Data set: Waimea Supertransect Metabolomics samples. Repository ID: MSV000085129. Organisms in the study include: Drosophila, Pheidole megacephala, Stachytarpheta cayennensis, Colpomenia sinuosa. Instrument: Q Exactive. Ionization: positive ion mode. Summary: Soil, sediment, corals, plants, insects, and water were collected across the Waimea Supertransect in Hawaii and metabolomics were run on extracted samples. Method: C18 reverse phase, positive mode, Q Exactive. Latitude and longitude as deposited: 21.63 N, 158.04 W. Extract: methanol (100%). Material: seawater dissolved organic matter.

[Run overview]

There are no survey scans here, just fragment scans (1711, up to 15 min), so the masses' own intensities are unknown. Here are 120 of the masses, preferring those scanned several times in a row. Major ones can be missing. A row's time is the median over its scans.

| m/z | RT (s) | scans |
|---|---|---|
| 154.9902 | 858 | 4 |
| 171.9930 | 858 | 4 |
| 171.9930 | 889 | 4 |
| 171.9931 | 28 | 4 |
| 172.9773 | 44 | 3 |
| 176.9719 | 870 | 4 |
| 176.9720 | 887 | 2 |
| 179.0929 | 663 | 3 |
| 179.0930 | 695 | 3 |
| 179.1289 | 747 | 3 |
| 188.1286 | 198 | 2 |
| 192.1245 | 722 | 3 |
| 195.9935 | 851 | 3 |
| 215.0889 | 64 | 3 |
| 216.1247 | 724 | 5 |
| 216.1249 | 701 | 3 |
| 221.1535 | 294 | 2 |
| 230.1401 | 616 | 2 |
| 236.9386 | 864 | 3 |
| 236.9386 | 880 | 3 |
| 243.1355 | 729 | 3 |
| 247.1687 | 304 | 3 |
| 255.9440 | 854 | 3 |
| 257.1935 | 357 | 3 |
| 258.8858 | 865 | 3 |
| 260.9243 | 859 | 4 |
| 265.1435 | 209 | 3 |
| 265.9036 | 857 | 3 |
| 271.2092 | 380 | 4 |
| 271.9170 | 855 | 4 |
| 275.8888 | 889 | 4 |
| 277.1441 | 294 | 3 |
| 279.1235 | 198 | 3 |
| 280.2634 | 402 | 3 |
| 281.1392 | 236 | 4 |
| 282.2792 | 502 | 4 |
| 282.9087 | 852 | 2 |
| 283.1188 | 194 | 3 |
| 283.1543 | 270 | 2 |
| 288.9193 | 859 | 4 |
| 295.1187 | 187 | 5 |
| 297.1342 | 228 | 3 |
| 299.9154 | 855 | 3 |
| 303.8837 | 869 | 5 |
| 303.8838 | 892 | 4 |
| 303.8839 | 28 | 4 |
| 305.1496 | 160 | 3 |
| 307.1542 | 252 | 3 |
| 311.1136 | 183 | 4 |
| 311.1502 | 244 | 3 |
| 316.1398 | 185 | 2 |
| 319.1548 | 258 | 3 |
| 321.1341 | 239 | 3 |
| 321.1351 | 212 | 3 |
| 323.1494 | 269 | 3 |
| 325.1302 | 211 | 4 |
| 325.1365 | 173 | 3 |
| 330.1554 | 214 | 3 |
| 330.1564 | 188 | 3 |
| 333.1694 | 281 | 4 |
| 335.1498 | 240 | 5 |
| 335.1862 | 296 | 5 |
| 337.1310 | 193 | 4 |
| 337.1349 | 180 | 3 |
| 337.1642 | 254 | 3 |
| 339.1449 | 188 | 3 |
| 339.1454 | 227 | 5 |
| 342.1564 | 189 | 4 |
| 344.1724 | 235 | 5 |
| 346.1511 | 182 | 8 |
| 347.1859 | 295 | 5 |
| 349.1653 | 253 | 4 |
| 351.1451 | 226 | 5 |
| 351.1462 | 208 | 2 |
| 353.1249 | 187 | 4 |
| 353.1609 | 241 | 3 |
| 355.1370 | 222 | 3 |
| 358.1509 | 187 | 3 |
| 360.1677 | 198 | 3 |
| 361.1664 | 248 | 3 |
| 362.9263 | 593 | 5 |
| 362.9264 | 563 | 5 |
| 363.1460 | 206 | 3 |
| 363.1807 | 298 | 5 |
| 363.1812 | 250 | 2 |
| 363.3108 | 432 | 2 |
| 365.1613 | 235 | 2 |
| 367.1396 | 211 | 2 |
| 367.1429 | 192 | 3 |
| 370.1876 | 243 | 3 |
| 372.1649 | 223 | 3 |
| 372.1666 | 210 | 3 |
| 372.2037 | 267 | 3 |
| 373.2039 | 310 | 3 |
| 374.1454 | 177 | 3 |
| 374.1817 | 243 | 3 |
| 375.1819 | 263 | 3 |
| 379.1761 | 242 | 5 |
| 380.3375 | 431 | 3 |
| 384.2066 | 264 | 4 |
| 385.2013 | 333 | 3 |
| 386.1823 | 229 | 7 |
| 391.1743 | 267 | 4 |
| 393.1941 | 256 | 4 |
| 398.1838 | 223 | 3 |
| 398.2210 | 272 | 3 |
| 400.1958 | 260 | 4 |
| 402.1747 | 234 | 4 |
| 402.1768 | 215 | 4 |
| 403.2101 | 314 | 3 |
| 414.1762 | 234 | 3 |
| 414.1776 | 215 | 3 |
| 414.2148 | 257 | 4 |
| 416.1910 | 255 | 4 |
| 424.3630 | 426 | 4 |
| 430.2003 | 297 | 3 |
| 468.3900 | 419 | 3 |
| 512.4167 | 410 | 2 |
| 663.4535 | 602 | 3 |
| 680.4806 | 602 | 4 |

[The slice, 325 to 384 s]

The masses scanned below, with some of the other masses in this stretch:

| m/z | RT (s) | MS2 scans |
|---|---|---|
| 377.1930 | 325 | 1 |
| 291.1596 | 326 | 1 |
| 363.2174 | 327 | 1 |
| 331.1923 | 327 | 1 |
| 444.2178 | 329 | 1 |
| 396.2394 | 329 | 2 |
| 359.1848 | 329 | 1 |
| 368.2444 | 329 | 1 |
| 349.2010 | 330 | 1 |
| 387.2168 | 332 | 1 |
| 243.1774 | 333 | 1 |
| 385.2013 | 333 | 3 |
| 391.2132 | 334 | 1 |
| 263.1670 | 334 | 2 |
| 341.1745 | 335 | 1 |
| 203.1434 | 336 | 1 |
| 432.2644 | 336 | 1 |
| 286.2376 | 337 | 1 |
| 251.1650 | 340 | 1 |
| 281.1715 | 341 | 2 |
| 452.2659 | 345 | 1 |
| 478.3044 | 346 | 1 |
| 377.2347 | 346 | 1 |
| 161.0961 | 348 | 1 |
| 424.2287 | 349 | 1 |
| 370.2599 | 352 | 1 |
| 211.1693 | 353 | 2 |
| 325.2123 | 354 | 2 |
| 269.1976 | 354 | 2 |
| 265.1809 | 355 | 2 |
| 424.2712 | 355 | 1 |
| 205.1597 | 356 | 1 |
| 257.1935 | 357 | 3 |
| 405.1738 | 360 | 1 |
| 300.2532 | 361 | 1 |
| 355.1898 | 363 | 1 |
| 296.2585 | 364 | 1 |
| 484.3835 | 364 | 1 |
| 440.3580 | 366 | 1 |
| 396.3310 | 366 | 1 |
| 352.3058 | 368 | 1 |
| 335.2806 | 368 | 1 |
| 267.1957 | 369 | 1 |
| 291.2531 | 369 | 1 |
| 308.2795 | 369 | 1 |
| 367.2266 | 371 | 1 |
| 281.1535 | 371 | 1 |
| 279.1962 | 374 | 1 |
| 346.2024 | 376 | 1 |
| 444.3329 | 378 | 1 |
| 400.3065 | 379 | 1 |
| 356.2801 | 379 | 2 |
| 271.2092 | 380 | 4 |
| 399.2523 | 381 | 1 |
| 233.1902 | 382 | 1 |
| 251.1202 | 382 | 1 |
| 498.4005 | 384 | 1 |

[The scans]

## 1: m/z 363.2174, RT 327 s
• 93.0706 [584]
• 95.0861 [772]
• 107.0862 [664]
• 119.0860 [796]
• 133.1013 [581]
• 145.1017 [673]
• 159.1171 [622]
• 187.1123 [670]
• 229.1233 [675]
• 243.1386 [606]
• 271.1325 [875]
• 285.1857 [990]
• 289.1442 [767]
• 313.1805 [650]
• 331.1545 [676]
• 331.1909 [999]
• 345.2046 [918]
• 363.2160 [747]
Likely formula C21H30O5 ([M+H]+, ion C21H31O5+).
Assigned peaks:
- m/z 93.0706 C7H9+
- m/z 95.0861 C7H11+
- m/z 107.0862 C8H11+
- m/z 119.0860 C9H11+
- m/z 133.1013 C10H13+
- m/z 145.1017 C11H13+
- m/z 159.1171 C12H15+
- m/z 187.1123 C13H15O+
- m/z 229.1233 C15H17O2+
- m/z 243.1386 C16H19O2+
- m/z 285.1857 C19H25O2+ (C2H6O3 lost)
- m/z 289.1442 C17H21O4+ (C4H10O lost)
- m/z 313.1805 C20H25O3+
- m/z 331.1909 C20H27O4+ (CH4O lost)
- m/z 363.2160 C21H31O5+ (precursor)

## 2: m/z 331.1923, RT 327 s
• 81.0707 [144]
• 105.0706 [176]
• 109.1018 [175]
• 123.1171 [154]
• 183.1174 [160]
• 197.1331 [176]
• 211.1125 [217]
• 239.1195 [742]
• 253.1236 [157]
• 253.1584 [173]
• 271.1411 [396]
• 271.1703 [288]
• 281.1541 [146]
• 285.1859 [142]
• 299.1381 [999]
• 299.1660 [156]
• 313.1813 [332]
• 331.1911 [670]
Composition C20H27O4+; not identified further.
Assigned peaks:
- m/z 81.0707 C6H9+
- m/z 105.0706 C8H9+
- m/z 109.1018 C8H13+
- m/z 123.1171 C9H15+
- m/z 183.1174 C14H15+
- m/z 197.1331 C15H17+
- m/z 211.1125 C15H15O+
- m/z 253.1236 C17H17O2+
- m/z 253.1584 C18H21O+ (C2H6O3 lost)
- m/z 271.1703 C18H23O2+ (C2H4O2 lost)
- m/z 281.1541 C19H21O2+
- m/z 285.1859 C19H25O2+ (CH2O2 lost)
- m/z 299.1660 C19H23O3+ (CH4O lost)
- m/z 313.1813 C20H25O3+ (H2O lost)
- m/z 331.1911 C20H27O4+ (precursor)

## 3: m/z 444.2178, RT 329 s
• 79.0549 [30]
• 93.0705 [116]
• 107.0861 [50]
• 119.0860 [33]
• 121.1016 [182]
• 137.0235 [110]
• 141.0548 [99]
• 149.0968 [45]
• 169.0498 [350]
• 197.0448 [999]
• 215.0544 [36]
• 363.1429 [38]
Best ion formula, uncertain: C28H30NO4+. A better scan would help confirm this. Some main peaks are unassigned, so the spectrum may be mixed.

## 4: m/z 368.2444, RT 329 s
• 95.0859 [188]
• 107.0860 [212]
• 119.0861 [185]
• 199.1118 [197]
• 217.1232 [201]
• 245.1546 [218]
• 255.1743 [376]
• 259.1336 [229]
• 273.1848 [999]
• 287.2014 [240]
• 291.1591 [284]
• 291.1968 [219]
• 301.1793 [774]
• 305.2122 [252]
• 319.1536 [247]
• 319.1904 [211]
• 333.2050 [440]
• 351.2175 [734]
Likely formula C20H30O5 ([M+NH4]+, ion C20H34NO5+).
Assigned peaks:
- m/z 95.0859 C7H11+
- m/z 107.0860 C8H11+
- m/z 119.0861 C9H11+
- m/z 199.1118 C14H15O+
- m/z 255.1743 C18H23O+
- m/z 273.1848 C18H25O2+
- m/z 287.2014 C19H27O2+
- m/z 291.1591 C17H23O4+
- m/z 291.1968 C18H27O3+ (C2H7NO2 lost)
- m/z 301.1793 C19H25O3+
- m/z 305.2122 C19H29O3+ (CH5NO2 lost)
- m/z 319.1904 C19H27O4+
- m/z 351.2175 C20H31O5+ (NH3 lost)

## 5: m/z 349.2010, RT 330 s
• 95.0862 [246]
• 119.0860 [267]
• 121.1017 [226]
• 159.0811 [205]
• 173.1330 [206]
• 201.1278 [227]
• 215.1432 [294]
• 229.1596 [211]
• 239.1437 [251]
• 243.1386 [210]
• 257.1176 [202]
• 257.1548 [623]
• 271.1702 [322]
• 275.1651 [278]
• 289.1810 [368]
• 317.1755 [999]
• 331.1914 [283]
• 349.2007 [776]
Composition C20H29O5+; not identified further.
Assigned peaks:
- m/z 95.0862 C7H11+
- m/z 119.0860 C9H11+
- m/z 121.1017 C9H13+
- m/z 159.0811 C11H11O+
- m/z 173.1330 C13H17+
- m/z 201.1278 C14H17O+
- m/z 215.1432 C15H19O+
- m/z 229.1596 C16H21O+
- m/z 239.1437 C17H19O+
- m/z 243.1386 C16H19O2+
- m/z 257.1548 C17H21O2+ (C3H8O3 lost)
- m/z 271.1702 C18H23O2+ (C2H6O3 lost)
- m/z 275.1651 C17H23O3+ (C3H6O2 lost)
- m/z 289.1810 C18H25O3+ (C2H4O2 lost)
- m/z 317.1755 C19H25O4+ (CH4O lost)
- m/z 331.1914 C20H27O4+ (H2O lost)
- m/z 349.2007 C20H29O5+ (precursor)

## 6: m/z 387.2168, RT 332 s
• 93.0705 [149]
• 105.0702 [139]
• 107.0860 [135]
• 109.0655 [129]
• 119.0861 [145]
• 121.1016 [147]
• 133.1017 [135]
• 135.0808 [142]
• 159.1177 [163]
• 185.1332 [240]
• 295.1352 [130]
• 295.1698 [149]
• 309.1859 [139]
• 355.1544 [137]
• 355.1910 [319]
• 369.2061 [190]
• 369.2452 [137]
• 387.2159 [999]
Composition C23H31O5+; not identified further.
Assigned peaks:
- m/z 93.0705 C7H9+
- m/z 105.0702 C8H9+
- m/z 107.0860 C8H11+
- m/z 109.0655 C7H9O+
- m/z 119.0861 C9H11+
- m/z 121.1016 C9H13+
- m/z 133.1017 C10H13+
- m/z 135.0808 C9H11O+
- m/z 159.1177 C12H15+
- m/z 185.1332 C14H17+
- m/z 295.1698 C20H23O2+ (C3H8O3 lost)
- m/z 309.1859 C21H25O2+ (C2H6O3 lost)
- m/z 355.1910 C22H27O4+ (CH4O lost)
- m/z 369.2061 C23H29O4+ (H2O lost)
- m/z 387.2159 C23H31O5+ (precursor)

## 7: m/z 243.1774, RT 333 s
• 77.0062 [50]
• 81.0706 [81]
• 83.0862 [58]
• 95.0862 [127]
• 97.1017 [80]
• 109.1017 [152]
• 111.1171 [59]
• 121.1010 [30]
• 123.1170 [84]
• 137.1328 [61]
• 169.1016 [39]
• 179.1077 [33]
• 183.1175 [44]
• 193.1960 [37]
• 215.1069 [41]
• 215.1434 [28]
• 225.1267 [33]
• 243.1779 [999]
Likely formula C14H26OS ([M+H]+, ion C14H27OS+).
Assigned peaks:
- m/z 77.0062 C2H5OS+
- m/z 81.0706 C6H9+
- m/z 83.0862 C6H11+
- m/z 95.0862 C7H11+
- m/z 97.1017 C7H13+
- m/z 109.1017 C8H13+
- m/z 111.1171 C8H15+
- m/z 121.1010 C9H13+
- m/z 123.1170 C9H15+
- m/z 137.1328 C10H17+
- m/z 193.1960 C14H25+ (H2OS lost)
- m/z 243.1779 C14H27OS+ (precursor)

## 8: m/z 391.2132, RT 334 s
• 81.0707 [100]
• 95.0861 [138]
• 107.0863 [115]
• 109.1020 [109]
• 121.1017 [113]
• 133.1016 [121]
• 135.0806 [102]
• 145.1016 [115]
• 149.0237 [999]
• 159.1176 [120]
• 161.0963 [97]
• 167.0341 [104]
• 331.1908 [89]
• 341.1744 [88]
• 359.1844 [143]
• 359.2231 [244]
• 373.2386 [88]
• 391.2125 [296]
Composition C22H31O6+; not identified further.
Assigned peaks:
- m/z 81.0707 C6H9+
- m/z 95.0861 C7H11+
- m/z 107.0863 C8H11+
- m/z 109.1020 C8H13+
- m/z 121.1017 C9H13+
- m/z 133.1016 C10H13+
- m/z 135.0806 C9H11O+
- m/z 145.1016 C11H13+
- m/z 149.0237 C8H5O3+
- m/z 159.1176 C12H15+
- m/z 161.0963 C11H13O+
- m/z 167.0341 C8H7O4+
- m/z 331.1908 C20H27O4+ (C2H4O2 lost)
- m/z 341.1744 C21H25O4+
- m/z 391.2125 C22H31O6+ (precursor)

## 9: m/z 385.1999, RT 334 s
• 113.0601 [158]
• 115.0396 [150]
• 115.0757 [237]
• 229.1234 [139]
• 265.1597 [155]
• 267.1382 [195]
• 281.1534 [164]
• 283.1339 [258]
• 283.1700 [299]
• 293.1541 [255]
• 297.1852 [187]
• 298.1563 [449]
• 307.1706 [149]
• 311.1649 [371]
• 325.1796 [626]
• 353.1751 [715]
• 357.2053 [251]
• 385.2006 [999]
Best ion formula, uncertain: C23H29O5+. A better scan would help confirm this.
Assigned peaks:
- m/z 113.0601 C6H9O2+
- m/z 115.0396 C5H7O3+
- m/z 115.0757 C6H11O2+
- m/z 229.1234 C15H17O2+
- m/z 265.1597 C19H21O+
- m/z 267.1382 C18H19O2+
- m/z 281.1534 C19H21O2+
- m/z 283.1339 C18H19O3+
- m/z 283.1700 C19H23O2+
- m/z 293.1541 C20H21O2+ (C3H8O3 lost)
- m/z 297.1852 C20H25O2+ (C3H4O3 lost)
- m/z 298.1563 C19H22O3+•
- m/z 307.1706 C21H23O2+ (C2H6O3 lost)
- m/z 311.1649 C20H23O3+ (C3H6O2 lost)
- m/z 325.1796 C21H25O3+ (C2H4O2 lost)
- m/z 353.1751 C22H25O4+ (CH4O lost)
- m/z 385.2006 C23H29O5+ (precursor)

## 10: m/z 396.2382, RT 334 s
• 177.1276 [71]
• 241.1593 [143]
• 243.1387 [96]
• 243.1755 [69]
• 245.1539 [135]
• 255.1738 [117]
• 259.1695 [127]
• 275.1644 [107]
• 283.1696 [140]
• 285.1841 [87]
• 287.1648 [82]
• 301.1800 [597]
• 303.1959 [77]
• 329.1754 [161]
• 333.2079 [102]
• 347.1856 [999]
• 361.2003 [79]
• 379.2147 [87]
Likely formula C21H30O6 ([M+NH4]+, ion C21H34NO6+).
Assigned peaks:
- m/z 177.1276 C12H17O+
- m/z 243.1755 C17H23O+
- m/z 245.1539 C16H21O2+
- m/z 259.1695 C17H23O2+
- m/z 275.1644 C17H23O3+
- m/z 283.1696 C19H23O2+
- m/z 287.1648 C18H23O3+
- m/z 301.1800 C19H25O3+
- m/z 303.1959 C19H27O3+ (C2H7NO3 lost)
- m/z 329.1754 C20H25O4+
- m/z 333.2079 C20H29O4+ (CH5NO2 lost)
- m/z 347.1856 C20H27O5+
- m/z 361.2003 C21H29O5+ (H2O + NH3 lost)
- m/z 379.2147 C21H31O6+ (NH3 lost)

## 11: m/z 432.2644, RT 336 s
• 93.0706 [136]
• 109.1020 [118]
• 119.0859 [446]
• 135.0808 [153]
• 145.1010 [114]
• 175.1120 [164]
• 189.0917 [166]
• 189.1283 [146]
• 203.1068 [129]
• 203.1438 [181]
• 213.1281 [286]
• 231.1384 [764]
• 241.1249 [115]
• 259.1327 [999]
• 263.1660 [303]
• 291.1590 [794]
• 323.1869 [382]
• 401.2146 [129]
Fragments with one fitting formula: 145.1010 C11H13+, 119.0859 C9H11+, 109.1020 C8H13+, 93.0706 C7H9+.

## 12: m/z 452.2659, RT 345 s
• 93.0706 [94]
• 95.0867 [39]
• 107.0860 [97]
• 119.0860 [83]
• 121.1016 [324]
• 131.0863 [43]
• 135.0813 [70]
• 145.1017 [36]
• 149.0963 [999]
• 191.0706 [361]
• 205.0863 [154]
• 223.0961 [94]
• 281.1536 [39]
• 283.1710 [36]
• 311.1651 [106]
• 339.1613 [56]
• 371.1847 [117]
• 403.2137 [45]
Fragments with one fitting formula: 135.0813 C9H11O+, 121.1016 C9H13+, 119.0860 C9H11+, 107.0860 C8H11+, 93.0706 C7H9+.

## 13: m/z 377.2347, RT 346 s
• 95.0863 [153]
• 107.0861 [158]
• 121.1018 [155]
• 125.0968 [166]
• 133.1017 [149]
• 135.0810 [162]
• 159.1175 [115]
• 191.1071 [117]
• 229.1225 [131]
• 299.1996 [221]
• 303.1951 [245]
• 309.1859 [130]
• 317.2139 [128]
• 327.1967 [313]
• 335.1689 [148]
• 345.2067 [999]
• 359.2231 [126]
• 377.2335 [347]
Best ion formula, uncertain: C22H33O5+. Another ion of the same compound would help confirm this.
Assigned peaks:
- m/z 95.0863 C7H11+
- m/z 107.0861 C8H11+
- m/z 121.1018 C9H13+
- m/z 125.0968 C8H13O+
- m/z 133.1017 C10H13+
- m/z 135.0810 C9H11O+
- m/z 159.1175 C12H15+
- m/z 191.1071 C12H15O2+
- m/z 229.1225 C15H17O2+
- m/z 303.1951 C19H27O3+ (C3H6O2 lost)
- m/z 309.1859 C21H25O2+
- m/z 317.2139 C20H29O3+ (C2H4O2 lost)
- m/z 327.1967 C21H27O3+
- m/z 345.2067 C21H29O4+ (CH4O lost)
- m/z 359.2231 C22H31O4+ (H2O lost)
- m/z 377.2335 C22H33O5+ (precursor)

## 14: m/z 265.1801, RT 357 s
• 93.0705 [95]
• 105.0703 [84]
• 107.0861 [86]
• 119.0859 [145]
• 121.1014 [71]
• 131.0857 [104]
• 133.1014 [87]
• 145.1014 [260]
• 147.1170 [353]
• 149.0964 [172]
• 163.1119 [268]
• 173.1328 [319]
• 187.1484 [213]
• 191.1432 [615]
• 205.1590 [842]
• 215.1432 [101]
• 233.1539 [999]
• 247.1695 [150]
Likely formula C16H24O3 ([M+H]+, ion C16H25O3+).
Assigned peaks:
- m/z 93.0705 C7H9+
- m/z 105.0703 C8H9+
- m/z 107.0861 C8H11+
- m/z 119.0859 C9H11+
- m/z 121.1014 C9H13+
- m/z 131.0857 C10H11+
- m/z 133.1014 C10H13+
- m/z 145.1014 C11H13+
- m/z 147.1170 C11H15+
- m/z 149.0964 C10H13O+
- m/z 163.1119 C11H15O+
- m/z 173.1328 C13H17+ (C3H8O3 lost)
- m/z 187.1484 C14H19+ (C2H6O3 lost)
- m/z 191.1432 C13H19O+ (C3H6O2 lost)
- m/z 205.1590 C14H21O+ (C2H4O2 lost)
- m/z 215.1432 C15H19O+
- m/z 233.1539 C15H21O2+ (CH4O lost)
- m/z 247.1695 C16H23O2+ (H2O lost)

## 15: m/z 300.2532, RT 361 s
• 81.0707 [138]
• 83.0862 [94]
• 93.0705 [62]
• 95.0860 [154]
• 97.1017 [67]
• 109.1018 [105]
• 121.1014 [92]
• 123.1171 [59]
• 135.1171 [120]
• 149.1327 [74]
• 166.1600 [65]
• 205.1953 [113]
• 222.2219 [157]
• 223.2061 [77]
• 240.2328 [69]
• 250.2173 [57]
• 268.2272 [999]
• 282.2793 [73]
Likely formula C17H33NO3 ([M+H]+, ion C17H34NO3+).
Assigned peaks:
- m/z 81.0707 C6H9+
- m/z 83.0862 C6H11+
- m/z 93.0705 C7H9+
- m/z 95.0860 C7H11+
- m/z 97.1017 C7H13+
- m/z 109.1018 C8H13+
- m/z 121.1014 C9H13+
- m/z 123.1171 C9H15+
- m/z 135.1171 C10H15+
- m/z 149.1327 C11H17+
- m/z 166.1600 C11H20N+
- m/z 205.1953 C15H25+
- m/z 222.2219 C15H28N+ (C2H6O3 lost)
- m/z 223.2061 C15H27O+ (C2H7NO2 lost)
- m/z 240.2328 C15H30NO+ (C2H4O2 lost)
- m/z 250.2173 C16H28NO+
- m/z 268.2272 C16H30NO2+ (CH4O lost)

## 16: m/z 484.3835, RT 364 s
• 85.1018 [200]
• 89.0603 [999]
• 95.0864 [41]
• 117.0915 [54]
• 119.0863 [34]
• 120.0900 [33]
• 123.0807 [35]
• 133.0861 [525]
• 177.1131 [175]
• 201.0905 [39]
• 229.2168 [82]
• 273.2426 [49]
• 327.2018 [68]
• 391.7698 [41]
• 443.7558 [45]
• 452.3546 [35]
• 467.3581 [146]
Tentatively CCCCCCCCCCOCCOCCOCCOCCOCCOCCOCCO or a related isomer (C24H50O8, [M+NH4]+). Class: Organooxygen compounds.
Assigned peaks:
- m/z 85.1018 C6H13+
- m/z 89.0603 C4H9O2+
- m/z 95.0864 C7H11+
- m/z 117.0915 C6H13O2+
- m/z 133.0861 C6H13O3+
- m/z 177.1131 C8H17O4+
- m/z 229.2168 C14H29O2+
- m/z 327.2018 C14H31O8+
- m/z 467.3581 C24H51O8+ (NH3 lost)
Candidates for C24H50O8 [M+NH4]+, with the chance of each:
- 0.38 CCCCCCCCCCOCCOCCOCCOCCOCCOCCOCCO
- 0.62 not listed

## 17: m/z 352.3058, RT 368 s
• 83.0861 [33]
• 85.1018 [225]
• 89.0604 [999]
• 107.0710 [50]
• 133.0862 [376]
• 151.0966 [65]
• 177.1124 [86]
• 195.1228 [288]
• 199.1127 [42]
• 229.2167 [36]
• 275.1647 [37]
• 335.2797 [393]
Likely formula C18H38O5 ([M+NH4]+, ion C18H42NO5+). Class: Organooxygen compounds.
Assigned peaks:
- m/z 85.1018 C6H13+
- m/z 107.0710 C4H11O3+
- m/z 151.0966 C6H15O4+
- m/z 195.1228 C8H19O5+
- m/z 335.2797 C18H39O5+ (NH3 lost)
Candidates for C18H38O5 [M+NH4]+, with the chance of each:
- 0.37 2-[2-[2-(2-decoxyethoxy)ethoxy]ethoxy]ethanol, CCCCCCCCCCOCCOCCOCCOCCO
- 0.05 2-[2-[2-[2-(8-methylnonoxy)ethoxy]ethoxy]ethoxy]ethanol, CC(C)CCCCCCCOCCOCCOCCOCCO
- 0.58 not listed

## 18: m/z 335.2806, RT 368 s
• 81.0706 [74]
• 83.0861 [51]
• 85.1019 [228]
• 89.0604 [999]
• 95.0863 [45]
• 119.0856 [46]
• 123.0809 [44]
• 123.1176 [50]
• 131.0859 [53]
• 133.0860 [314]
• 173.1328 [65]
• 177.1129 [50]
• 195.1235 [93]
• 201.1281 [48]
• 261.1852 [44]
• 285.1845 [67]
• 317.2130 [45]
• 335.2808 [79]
Appears at about the same time as scan 17, and together they fit one molecule, C18H38O5, as [M+NH4]+ there and [M+H]+ here. That would make the ion C18H39O5+.
Assigned peaks:
- m/z 81.0706 C6H9+
- m/z 83.0861 C6H11+
- m/z 85.1019 C6H13+
- m/z 95.0863 C7H11+
- m/z 119.0856 C9H11+
- m/z 123.0809 C8H11O+
- m/z 123.1176 C9H15+
- m/z 131.0859 C10H11+
- m/z 173.1328 C13H17+
- m/z 195.1235 C8H19O5+
- m/z 335.2808 C18H39O5+ (precursor)

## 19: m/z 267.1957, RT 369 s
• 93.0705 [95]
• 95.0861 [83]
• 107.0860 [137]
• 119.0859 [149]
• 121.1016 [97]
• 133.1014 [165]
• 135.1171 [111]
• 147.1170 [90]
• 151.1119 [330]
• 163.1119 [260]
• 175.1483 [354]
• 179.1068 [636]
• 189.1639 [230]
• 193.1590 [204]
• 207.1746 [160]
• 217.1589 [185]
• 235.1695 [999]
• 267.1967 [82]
Likely formula C16H26O3 ([M+H]+, ion C16H27O3+).
Assigned peaks:
- m/z 93.0705 C7H9+
- m/z 95.0861 C7H11+
- m/z 107.0860 C8H11+
- m/z 119.0859 C9H11+
- m/z 121.1016 C9H13+
- m/z 133.1014 C10H13+
- m/z 135.1171 C10H15+
- m/z 147.1170 C11H15+
- m/z 151.1119 C10H15O+
- m/z 163.1119 C11H15O+
- m/z 175.1483 C13H19+ (C3H8O3 lost)
- m/z 179.1068 C11H15O2+ (C5H12O lost)
- m/z 189.1639 C14H21+ (C2H6O3 lost)
- m/z 193.1590 C13H21O+ (C3H6O2 lost)
- m/z 207.1746 C14H23O+ (C2H4O2 lost)
- m/z 217.1589 C15H21O+
- m/z 235.1695 C15H23O2+ (CH4O lost)
- m/z 267.1967 C16H27O3+ (precursor)

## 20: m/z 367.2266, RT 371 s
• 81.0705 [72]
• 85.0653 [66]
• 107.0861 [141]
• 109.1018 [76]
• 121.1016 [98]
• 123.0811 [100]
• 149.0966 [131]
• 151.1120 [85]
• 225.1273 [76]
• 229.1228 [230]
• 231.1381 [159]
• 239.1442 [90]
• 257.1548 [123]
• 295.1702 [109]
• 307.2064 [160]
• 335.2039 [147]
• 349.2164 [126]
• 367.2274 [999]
Composition C24H31O3+; not identified further.
Assigned peaks:
- m/z 81.0705 C6H9+
- m/z 85.0653 C5H9O+
- m/z 107.0861 C8H11+
- m/z 109.1018 C8H13+
- m/z 121.1016 C9H13+
- m/z 123.0811 C8H11O+
- m/z 149.0966 C10H13O+
- m/z 151.1120 C10H15O+
- m/z 225.1273 C16H17O+
- m/z 229.1228 C15H17O2+
- m/z 231.1381 C15H19O2+
- m/z 239.1442 C17H19O+
- m/z 257.1548 C17H21O2+
- m/z 295.1702 C20H23O2+ (C4H8O lost)
- m/z 307.2064 C22H27O+ (C2H4O2 lost)
- m/z 335.2039 C23H27O2+ (CH4O lost)
- m/z 349.2164 C24H29O2+ (H2O lost)
- m/z 367.2274 C24H31O3+ (precursor)

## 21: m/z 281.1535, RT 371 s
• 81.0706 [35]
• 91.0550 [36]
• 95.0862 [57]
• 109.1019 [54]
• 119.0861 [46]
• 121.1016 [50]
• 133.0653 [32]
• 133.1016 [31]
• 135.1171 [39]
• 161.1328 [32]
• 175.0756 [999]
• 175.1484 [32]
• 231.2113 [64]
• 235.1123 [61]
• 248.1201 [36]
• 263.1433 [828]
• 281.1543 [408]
Likely formula C19H20O2 ([M+H]+, ion C19H21O2+).
Assigned peaks:
- m/z 95.0862 C7H11+
- m/z 109.1019 C8H13+
- m/z 119.0861 C9H11+
- m/z 121.1016 C9H13+
- m/z 175.0756 C11H11O2+
- m/z 235.1123 C17H15O+ (C2H6O lost)
- m/z 263.1433 C19H19O+ (H2O lost)
- m/z 281.1543 C19H21O2+ (precursor)

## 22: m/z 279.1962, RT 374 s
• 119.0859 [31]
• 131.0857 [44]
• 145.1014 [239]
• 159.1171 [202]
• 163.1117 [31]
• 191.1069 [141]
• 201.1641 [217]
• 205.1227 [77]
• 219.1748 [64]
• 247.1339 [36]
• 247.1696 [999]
Composition C17H27O3+; not identified further.
Assigned peaks:
- m/z 131.0857 C10H11+
- m/z 145.1014 C11H13+
- m/z 159.1171 C12H15+
- m/z 191.1069 C12H15O2+ (C5H12O lost)
- m/z 201.1641 C15H21+ (C2H6O3 lost)
- m/z 205.1227 C13H17O2+ (C4H10O lost)
- m/z 219.1748 C15H23O+ (C2H4O2 lost)
- m/z 247.1696 C16H23O2+ (CH4O lost)

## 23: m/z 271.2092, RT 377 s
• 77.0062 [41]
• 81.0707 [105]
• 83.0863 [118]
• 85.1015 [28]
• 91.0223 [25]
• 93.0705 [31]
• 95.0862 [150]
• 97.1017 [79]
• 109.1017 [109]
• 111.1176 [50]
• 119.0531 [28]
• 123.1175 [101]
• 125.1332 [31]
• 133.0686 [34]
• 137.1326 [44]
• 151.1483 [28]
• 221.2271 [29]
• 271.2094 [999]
Likely formula C16H30OS ([M+H]+, ion C16H31OS+).
Assigned peaks:
- m/z 77.0062 C2H5OS+
- m/z 81.0707 C6H9+
- m/z 83.0863 C6H11+
- m/z 85.1015 C6H13+
- m/z 91.0223 C3H7OS+
- m/z 93.0705 C7H9+
- m/z 95.0862 C7H11+
- m/z 97.1017 C7H13+
- m/z 109.1017 C8H13+
- m/z 111.1176 C8H15+
- m/z 119.0531 C5H11OS+
- m/z 123.1175 C9H15+
- m/z 125.1332 C9H17+
- m/z 133.0686 C6H13OS+
- m/z 137.1326 C10H17+
- m/z 151.1483 C11H19+
- m/z 221.2271 C16H29+ (H2OS lost)
- m/z 271.2094 C16H31OS+ (precursor)

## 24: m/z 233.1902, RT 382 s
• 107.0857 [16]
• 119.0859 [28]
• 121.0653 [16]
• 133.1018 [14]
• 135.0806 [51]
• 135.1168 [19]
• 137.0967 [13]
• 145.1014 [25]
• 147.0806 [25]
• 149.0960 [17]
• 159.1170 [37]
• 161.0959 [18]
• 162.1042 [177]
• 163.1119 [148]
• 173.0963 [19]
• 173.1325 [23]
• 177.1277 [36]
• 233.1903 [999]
Composition C16H25O+; not identified further.
Assigned peaks:
- m/z 107.0857 C8H11+
- m/z 119.0859 C9H11+
- m/z 121.0653 C8H9O+
- m/z 133.1018 C10H13+
- m/z 135.0806 C9H11O+ (C7H14 lost)
- m/z 135.1168 C10H15+ (C6H10O lost)
- m/z 137.0967 C9H13O+ (C7H12 lost)
- m/z 145.1014 C11H13+ (C5H12O lost)
- m/z 147.0806 C10H11O+ (C6H14 lost)
- m/z 149.0960 C10H13O+ (C6H12 lost)
- m/z 159.1170 C12H15+ (C4H10O lost)
- m/z 161.0959 C11H13O+ (C5H12 lost)
- m/z 162.1042 C11H14O+•
- m/z 163.1119 C11H15O+ (C5H10 lost)
- m/z 173.1325 C13H17+ (C3H8O lost)
- m/z 177.1277 C12H17O+ (C4H8 lost)
- m/z 233.1903 C16H25O+ (precursor)

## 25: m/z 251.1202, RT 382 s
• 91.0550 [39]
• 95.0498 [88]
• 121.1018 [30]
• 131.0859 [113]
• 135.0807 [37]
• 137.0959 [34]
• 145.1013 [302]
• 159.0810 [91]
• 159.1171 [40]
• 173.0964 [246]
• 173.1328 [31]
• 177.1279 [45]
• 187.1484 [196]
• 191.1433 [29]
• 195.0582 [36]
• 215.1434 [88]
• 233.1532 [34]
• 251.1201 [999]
Best ion formula, uncertain: C15H20ClO+.
Assigned peaks:
- m/z 91.0550 C7H7+
- m/z 95.0498 C6H7O+
- m/z 121.1018 C9H13+
- m/z 131.0859 C10H11+
- m/z 135.0807 C9H11O+
- m/z 137.0959 C9H13O+
- m/z 145.1013 C11H13+
- m/z 159.0810 C11H11O+ (C4H9Cl lost)
- m/z 159.1171 C12H15+ (C3H5ClO lost)
- m/z 173.0964 C12H13O+ (C3H7Cl lost)
- m/z 173.1328 C13H17+ (C2H3ClO lost)
- m/z 177.1279 C12H17O+ (C3H3Cl lost)
- m/z 187.1484 C14H19+ (CHClO lost)
- m/z 191.1433 C13H19O+ (C2HCl lost)
- m/z 195.0582 C11H12ClO+ (C4H8 lost)
- m/z 215.1434 C15H19O+ (HCl lost)
- m/z 251.1201 C15H20ClO+ (precursor)

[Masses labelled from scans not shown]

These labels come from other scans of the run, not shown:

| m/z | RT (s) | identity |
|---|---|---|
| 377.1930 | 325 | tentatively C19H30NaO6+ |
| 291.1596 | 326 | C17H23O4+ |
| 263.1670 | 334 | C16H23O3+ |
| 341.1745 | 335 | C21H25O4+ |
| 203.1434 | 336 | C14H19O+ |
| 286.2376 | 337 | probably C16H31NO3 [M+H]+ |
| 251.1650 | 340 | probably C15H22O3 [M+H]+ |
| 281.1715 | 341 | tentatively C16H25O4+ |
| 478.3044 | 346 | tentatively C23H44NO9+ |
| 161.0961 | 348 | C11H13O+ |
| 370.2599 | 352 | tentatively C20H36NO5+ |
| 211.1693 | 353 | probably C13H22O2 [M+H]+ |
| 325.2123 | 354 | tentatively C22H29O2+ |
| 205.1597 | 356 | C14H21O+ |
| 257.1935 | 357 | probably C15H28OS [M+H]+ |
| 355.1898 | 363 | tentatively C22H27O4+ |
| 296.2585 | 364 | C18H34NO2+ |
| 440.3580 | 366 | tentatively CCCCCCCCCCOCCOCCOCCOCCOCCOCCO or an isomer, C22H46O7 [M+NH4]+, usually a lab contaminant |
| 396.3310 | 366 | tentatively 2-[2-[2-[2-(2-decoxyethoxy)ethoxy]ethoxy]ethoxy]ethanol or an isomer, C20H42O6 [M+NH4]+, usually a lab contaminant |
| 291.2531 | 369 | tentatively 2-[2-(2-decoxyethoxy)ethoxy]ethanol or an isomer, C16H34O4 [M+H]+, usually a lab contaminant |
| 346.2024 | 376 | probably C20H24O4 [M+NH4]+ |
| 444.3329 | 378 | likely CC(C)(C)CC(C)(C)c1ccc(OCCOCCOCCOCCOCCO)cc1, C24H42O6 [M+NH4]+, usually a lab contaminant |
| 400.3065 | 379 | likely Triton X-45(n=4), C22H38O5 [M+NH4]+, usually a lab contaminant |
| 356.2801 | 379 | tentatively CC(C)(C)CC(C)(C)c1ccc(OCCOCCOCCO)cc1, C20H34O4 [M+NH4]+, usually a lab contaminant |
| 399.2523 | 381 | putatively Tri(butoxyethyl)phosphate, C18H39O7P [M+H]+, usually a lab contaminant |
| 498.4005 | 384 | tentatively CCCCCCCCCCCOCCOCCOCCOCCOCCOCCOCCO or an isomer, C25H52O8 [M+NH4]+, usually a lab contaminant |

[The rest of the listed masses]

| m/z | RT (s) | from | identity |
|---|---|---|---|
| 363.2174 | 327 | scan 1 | probably C21H30O5 [M+H]+ |
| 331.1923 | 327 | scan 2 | C20H27O4+ |
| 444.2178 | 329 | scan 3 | tentatively C28H30NO4+ (the spectrum may be mixed) |
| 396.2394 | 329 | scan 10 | probably C21H30O6 [M+NH4]+ |
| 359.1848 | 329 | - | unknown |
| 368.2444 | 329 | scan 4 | probably C20H30O5 [M+NH4]+ |
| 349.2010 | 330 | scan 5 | C20H29O5+ |
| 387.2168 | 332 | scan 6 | C23H31O5+ |
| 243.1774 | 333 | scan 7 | probably C14H26OS [M+H]+ |
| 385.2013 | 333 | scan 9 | tentatively C23H29O5+ |
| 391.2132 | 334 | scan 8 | C22H31O6+ |
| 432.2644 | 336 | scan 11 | unknown |
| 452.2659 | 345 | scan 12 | unknown |
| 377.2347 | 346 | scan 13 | tentatively C22H33O5+ |
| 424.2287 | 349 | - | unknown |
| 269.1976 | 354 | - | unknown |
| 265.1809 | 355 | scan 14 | probably C16H24O3 [M+H]+ |
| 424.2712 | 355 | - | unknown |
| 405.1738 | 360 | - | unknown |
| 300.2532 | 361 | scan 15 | probably C17H33NO3 [M+H]+ |
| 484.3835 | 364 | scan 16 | tentatively CCCCCCCCCCOCCOCCOCCOCCOCCOCCOCCO or an isomer, C24H50O8 [M+NH4]+, usually a lab contaminant |
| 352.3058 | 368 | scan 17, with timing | probably [M+NH4]+ of the molecule that gives 335.2806 (C18H38O5) |
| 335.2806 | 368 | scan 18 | probably C18H38O5 [M+H]+ |
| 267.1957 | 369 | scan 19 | probably C16H26O3 [M+H]+ |
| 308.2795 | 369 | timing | probably [M+NH4]+ of the molecule that gives 291.2531 (tentatively 2-[2-(2-decoxyethoxy)ethoxy]ethanol or an isomer), usually a lab contaminant |
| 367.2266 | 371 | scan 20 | C24H31O3+ |
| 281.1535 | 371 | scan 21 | probably C19H20O2 [M+H]+ |
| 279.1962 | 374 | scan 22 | C17H27O3+ |
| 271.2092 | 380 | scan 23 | probably C16H30OS [M+H]+ |
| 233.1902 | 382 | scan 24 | C16H25O+ |
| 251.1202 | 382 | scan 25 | tentatively C15H20ClO+ |

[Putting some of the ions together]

- At 368 s, 2 masses probably come from one molecule, C18H38O5: 335.2806 [M+H]+ and 352.3058 [M+NH4]+.
- At 369 s, 2 masses probably come from one molecule, tentatively 2-[2-(2-decoxyethoxy)ethoxy]ethanol or an isomer (C16H34O4), usually a lab contaminant: 291.2531 [M+H]+ and 308.2795 [M+NH4]+.